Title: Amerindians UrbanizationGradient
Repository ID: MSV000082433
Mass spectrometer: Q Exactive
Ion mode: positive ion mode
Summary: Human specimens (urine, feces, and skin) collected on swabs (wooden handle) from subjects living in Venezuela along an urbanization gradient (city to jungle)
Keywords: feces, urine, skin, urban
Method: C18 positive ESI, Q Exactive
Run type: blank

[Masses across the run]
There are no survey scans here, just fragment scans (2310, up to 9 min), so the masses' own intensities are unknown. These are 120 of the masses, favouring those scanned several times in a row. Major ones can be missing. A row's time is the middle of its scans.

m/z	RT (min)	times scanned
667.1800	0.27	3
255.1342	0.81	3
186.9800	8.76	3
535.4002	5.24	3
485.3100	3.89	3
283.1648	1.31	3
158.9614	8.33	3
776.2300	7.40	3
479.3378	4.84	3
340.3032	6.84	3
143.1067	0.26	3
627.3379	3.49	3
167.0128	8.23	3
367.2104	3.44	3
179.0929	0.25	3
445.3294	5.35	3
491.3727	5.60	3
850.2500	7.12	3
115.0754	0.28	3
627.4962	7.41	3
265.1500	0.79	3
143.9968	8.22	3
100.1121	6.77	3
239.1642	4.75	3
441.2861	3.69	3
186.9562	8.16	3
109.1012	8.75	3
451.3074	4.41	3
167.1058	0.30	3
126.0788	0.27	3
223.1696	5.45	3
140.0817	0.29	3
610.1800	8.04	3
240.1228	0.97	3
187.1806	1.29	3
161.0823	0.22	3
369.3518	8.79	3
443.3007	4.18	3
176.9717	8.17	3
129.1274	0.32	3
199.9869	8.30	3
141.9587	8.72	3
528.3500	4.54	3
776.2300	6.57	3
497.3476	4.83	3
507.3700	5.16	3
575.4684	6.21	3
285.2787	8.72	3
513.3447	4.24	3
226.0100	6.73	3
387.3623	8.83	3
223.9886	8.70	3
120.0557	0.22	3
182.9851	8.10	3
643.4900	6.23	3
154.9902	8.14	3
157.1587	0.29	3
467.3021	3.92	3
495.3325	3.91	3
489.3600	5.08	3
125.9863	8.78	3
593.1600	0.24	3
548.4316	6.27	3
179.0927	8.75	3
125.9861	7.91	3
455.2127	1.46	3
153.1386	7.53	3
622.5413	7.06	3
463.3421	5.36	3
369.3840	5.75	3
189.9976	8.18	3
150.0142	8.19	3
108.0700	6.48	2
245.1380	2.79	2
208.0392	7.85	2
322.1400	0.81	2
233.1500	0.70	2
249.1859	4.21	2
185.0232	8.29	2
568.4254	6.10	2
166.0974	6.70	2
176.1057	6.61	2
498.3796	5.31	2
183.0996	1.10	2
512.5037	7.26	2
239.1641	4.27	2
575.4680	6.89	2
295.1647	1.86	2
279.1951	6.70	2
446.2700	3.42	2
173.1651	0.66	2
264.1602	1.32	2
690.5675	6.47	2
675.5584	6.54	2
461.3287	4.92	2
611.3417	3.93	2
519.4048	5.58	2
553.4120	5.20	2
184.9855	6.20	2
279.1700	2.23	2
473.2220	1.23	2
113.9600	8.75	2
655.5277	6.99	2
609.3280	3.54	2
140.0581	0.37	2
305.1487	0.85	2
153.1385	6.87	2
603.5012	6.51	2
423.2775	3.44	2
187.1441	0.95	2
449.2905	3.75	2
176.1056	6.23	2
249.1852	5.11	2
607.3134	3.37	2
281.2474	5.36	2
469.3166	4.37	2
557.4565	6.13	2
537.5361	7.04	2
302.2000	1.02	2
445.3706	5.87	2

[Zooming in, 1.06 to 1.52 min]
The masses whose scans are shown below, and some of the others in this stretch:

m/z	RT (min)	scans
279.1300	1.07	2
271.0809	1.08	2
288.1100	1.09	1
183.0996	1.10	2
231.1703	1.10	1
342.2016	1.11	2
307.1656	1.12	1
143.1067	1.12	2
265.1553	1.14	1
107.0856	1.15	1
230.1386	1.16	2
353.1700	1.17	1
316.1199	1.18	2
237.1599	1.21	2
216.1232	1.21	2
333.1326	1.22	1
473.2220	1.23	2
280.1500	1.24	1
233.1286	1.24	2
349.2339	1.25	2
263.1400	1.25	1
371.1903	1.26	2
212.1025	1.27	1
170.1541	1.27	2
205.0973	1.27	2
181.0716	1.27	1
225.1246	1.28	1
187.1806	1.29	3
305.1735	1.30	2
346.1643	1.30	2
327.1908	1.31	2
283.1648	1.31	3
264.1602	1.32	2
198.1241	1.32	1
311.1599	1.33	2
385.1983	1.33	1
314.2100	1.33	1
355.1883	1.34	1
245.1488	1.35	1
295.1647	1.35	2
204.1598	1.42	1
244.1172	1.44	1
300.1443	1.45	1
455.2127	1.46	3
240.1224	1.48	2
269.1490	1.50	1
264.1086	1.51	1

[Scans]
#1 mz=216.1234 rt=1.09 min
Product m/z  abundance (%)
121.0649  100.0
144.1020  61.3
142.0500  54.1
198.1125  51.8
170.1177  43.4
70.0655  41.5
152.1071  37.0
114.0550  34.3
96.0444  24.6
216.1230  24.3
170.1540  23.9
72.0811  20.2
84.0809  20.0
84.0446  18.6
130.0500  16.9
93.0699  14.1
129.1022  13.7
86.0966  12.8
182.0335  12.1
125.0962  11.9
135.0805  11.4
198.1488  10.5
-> Ion C10H18NO4+, likely [M+H]+ of C10H17NO4; structure open. (p = 0.92).
Possible structures for C10H17NO4 [M+H]+ (probability): C=C(C)CCNC(CCC(=O)O)C(=O)O (in silico) 0.11 | monascumic acid, CC(C)CC1(C(=O)O)CC(C)(C(=O)O)N1 0.07 | something else 0.82

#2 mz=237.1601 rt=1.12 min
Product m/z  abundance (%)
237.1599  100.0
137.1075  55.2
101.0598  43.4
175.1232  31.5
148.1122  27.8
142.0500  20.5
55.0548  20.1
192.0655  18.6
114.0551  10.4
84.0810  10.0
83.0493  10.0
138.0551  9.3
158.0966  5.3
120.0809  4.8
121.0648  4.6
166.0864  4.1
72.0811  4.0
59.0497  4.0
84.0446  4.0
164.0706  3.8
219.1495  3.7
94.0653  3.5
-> Ion formula probably C13H21N2O2+. (p = 0.75)

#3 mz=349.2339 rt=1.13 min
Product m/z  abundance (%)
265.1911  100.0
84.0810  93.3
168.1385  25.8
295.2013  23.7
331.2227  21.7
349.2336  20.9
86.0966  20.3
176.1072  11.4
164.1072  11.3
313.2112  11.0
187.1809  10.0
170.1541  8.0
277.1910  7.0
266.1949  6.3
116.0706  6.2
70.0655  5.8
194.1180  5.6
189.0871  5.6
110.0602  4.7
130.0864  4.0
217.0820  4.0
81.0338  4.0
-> Ion C16H33N2O6+, likely [M+H]+ of C16H32N2O6; structure open. (p = 0.83) Class: Organooxygen compounds.

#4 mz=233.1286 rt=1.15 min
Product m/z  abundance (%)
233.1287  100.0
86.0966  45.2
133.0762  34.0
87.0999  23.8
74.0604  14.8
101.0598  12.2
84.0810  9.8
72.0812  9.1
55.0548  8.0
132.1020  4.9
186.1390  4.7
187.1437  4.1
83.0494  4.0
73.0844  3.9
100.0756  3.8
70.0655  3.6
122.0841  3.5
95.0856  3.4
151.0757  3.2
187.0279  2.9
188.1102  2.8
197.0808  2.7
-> Fragments: 133.0762 C8H9N2+, 86.0966 C5H12N+. Ion formula probably C13H17N2O2+. (p = 0.79)

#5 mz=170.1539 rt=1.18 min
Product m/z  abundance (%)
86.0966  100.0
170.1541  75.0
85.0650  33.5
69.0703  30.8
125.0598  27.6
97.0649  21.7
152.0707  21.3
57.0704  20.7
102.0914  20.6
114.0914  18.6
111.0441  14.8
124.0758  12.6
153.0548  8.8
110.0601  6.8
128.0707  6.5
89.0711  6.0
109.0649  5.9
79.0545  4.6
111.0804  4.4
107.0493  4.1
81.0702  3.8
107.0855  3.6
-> Assigned ions: 97.0649 C6H9O+, 86.0966 C5H12N+, 85.0650 C5H9O+, 69.0703 C5H9+. Ion formula C10H20NO+; adduct and structure open. (p = 0.96)

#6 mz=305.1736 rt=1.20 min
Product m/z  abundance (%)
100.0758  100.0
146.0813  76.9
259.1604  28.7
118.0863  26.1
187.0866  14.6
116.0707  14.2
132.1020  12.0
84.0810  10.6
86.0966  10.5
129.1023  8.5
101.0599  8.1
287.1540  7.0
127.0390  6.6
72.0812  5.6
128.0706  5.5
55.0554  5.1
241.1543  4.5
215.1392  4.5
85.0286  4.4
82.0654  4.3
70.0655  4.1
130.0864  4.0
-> Fragments with one fitting formula: 118.0863 C5H12NO2+, 116.0707 C5H10NO2+, 86.0966 C5H12N+, 84.0810 C5H10N+, 72.0812 C4H10N+.

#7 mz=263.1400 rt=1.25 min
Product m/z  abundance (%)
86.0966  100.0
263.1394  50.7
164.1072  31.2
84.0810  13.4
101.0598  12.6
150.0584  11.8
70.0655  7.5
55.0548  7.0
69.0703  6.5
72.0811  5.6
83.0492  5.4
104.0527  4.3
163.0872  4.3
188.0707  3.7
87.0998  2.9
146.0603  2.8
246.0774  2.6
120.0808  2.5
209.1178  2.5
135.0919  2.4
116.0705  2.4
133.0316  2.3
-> Formula only (level 4): C14H18N2O3, [M+H]+.

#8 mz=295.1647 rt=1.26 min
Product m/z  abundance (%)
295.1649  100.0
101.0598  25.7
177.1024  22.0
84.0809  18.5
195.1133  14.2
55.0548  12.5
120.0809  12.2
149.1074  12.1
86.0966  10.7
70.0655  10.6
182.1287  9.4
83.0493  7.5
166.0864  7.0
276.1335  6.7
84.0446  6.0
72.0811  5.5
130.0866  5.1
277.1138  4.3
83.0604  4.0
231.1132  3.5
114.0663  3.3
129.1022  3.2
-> Assigned ions: 195.1133 C10H15N2O2+, 177.1024 C10H13N2O+, 120.0809 C8H10N+, 101.0598 C5H9O2+, 84.0809 C5H10N+, 55.0548 C4H7+. Ion formula probably C15H23N2O4+. (p = 0.78)

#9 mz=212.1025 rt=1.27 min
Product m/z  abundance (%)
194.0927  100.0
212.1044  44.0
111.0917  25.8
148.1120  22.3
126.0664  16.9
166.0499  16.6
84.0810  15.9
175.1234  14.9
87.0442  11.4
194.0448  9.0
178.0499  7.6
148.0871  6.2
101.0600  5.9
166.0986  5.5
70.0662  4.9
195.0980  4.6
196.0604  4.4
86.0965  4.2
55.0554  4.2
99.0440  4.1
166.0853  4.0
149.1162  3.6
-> Peaks explained: 194.0927 C9H12N3O2+, 126.0664 C5H8N3O+, 111.0917 C6H11N2+. Ion C9H14N3O3+, likely [M+H]+ of C9H13N3O3; structure open. (p = 0.91)

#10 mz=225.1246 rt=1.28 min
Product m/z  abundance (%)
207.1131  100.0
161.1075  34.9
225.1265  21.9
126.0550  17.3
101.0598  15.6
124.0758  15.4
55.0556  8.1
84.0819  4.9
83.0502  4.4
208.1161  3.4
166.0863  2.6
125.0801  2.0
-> Ion formula C11H17N2O3+; adduct and structure open. May be an in-source fragment. (p = 1.00)

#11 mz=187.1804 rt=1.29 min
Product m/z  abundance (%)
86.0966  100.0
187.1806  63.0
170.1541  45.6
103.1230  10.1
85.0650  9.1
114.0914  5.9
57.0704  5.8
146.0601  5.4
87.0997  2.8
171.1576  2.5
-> Ion formula C10H23N2O+; adduct and structure open. (p = 1.00)

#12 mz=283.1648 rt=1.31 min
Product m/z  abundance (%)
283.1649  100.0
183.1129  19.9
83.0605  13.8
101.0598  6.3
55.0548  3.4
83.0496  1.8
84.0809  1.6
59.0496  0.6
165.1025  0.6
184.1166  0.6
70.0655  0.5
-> Ion formula probably C14H23N2O4+. (p = 0.62).
Possible structures for C14H23N2O4 [M]+ (probability): Cc1n(CCCCC(=O)O)cc[n+]1CCCCC(=O)O (in silico) 0.16 | something else 0.84

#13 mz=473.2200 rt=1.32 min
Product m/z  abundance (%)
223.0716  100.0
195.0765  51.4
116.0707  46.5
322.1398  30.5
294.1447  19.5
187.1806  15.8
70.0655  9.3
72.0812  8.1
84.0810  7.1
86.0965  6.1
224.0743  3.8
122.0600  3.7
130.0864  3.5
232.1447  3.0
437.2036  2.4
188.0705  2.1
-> Fragments with one fitting formula: 116.0707 C5H10NO2+, 86.0965 C5H12N+, 84.0810 C5H10N+, 72.0812 C4H10N+, 70.0655 C4H8N+.

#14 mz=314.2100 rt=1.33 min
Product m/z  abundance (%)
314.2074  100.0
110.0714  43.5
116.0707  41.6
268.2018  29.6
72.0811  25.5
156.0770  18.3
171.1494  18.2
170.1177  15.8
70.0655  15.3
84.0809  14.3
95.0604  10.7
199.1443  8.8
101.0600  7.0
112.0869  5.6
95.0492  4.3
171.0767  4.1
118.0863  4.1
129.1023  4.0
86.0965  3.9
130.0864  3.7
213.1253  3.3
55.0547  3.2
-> Ion C15H28N3O4+, likely [M+H]+ of C15H27N3O4; structure open. (p = 0.94).
Possible structures for C15H27N3O4 [M+H]+ (probability): Val-Val-Pro, CC(C)C(N)C(=O)NC(C(=O)N1CCCC1C(=O)O)C(C)C 0.16 | something else 0.84

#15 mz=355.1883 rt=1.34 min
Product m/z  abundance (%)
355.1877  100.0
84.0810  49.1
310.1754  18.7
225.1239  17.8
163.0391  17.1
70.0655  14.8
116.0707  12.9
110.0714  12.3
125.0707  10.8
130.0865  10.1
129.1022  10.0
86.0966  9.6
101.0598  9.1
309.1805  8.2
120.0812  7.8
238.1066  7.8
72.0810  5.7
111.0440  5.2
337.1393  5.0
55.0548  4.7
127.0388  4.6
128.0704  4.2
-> Fragments with one fitting formula: 120.0812 C8H10N+, 116.0707 C5H10NO2+, 86.0966 C5H12N+, 84.0810 C5H10N+, 70.0655 C4H8N+.

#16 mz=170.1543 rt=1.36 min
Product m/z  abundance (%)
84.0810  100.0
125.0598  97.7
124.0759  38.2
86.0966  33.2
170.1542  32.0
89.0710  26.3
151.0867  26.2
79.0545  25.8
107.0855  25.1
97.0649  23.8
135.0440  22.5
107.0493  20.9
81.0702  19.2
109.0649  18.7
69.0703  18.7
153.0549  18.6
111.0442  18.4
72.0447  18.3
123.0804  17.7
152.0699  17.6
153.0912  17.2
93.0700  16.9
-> Ion C10H20NO+, likely [M+H]+ of C10H19NO; structure open.

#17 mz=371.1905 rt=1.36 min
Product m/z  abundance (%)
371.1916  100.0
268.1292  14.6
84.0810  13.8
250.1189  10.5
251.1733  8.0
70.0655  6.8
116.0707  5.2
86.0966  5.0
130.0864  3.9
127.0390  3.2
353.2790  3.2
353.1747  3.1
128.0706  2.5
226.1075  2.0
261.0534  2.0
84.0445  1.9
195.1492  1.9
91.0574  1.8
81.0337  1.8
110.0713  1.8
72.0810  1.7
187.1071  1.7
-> Ion formula probably C16H27N4O6+. The call may need more than this one scan. (p = 0.57)

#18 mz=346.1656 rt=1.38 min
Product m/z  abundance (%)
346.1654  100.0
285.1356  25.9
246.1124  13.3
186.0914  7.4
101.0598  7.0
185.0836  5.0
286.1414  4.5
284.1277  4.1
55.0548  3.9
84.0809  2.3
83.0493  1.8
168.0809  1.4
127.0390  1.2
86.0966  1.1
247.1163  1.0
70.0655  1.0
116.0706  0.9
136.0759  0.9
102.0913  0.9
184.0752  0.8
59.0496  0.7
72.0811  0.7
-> Fragments with one fitting formula: 84.0809 C5H10N+, 55.0548 C4H7+. Ranked ion formulas (unconfirmed): C19H24NO5+, score 0.73.

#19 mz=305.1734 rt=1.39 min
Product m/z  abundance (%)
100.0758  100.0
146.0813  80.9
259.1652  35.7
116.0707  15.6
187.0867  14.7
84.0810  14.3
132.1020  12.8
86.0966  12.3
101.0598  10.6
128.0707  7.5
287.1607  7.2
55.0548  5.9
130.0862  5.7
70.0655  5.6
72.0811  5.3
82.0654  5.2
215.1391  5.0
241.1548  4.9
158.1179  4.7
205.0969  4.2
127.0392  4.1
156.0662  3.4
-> Fragments with one fitting formula: 116.0707 C5H10NO2+, 86.0966 C5H12N+, 84.0810 C5H10N+, 70.0655 C4H8N+, 55.0548 C4H7+.

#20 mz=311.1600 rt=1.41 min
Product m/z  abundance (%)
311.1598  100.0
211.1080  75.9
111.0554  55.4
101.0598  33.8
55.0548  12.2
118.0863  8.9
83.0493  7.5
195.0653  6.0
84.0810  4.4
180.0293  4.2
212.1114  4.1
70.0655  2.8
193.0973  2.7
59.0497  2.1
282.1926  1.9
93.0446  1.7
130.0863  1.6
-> Ion formula probably C15H23N2O5+. A better scan would help confirm this. (p = 0.75)

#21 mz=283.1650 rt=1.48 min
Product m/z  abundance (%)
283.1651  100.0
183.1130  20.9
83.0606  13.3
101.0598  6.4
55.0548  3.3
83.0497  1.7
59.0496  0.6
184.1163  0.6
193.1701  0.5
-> Ion formula probably C14H23N2O4+. (p = 0.62).
Possible structures for C14H23N2O4 [M]+ (probability): Cc1n(CCCCC(=O)O)cc[n+]1CCCCC(=O)O (in silico) 0.16 | something else 0.84

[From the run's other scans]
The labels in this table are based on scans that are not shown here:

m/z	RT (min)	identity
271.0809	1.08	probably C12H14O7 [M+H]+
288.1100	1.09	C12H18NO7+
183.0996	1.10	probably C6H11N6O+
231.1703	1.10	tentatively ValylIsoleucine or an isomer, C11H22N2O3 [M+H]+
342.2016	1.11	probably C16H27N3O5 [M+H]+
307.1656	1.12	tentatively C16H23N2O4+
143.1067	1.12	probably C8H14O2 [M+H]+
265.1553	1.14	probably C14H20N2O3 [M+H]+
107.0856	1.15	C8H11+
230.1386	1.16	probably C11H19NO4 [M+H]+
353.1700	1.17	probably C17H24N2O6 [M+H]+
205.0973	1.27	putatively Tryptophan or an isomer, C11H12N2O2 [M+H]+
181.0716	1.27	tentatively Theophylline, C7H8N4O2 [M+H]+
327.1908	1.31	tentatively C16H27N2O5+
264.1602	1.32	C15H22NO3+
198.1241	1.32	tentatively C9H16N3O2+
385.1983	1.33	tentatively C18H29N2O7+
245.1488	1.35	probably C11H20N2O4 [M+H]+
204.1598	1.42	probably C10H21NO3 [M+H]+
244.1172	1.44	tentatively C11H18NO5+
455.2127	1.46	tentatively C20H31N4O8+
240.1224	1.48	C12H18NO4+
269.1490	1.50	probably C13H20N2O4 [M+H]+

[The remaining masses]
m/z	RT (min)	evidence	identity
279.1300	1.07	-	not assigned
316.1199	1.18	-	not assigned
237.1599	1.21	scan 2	tentatively C13H21N2O2+
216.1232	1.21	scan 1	probably C10H17NO4 [M+H]+
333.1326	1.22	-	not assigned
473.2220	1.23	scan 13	not assigned
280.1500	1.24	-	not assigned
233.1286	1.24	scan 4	tentatively C13H17N2O2+
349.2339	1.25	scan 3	probably C16H32N2O6 [M+H]+
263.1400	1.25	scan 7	probably C14H18N2O3 [M+H]+
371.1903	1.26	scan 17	tentatively C16H27N4O6+
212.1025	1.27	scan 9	probably C9H13N3O3 [M+H]+
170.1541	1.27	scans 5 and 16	probably C10H19NO [M+H]+
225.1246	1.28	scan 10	C11H17N2O3+
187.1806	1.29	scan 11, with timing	probably [M+NH4]+ of the molecule that gives 170.1541 (C10H19NO)
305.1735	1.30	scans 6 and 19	not assigned
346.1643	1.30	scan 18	not assigned
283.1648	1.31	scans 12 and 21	tentatively C14H23N2O4+
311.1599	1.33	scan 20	tentatively C15H23N2O5+
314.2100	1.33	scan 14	probably C15H27N3O4 [M+H]+
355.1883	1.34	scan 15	not assigned
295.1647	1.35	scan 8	tentatively C15H23N2O4+
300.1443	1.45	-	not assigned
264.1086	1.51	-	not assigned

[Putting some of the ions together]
- At 1.27 min, 2 masses probably come from one molecule, C10H19NO: 170.1541 [M+H]+ and 187.1806 [M+NH4]+.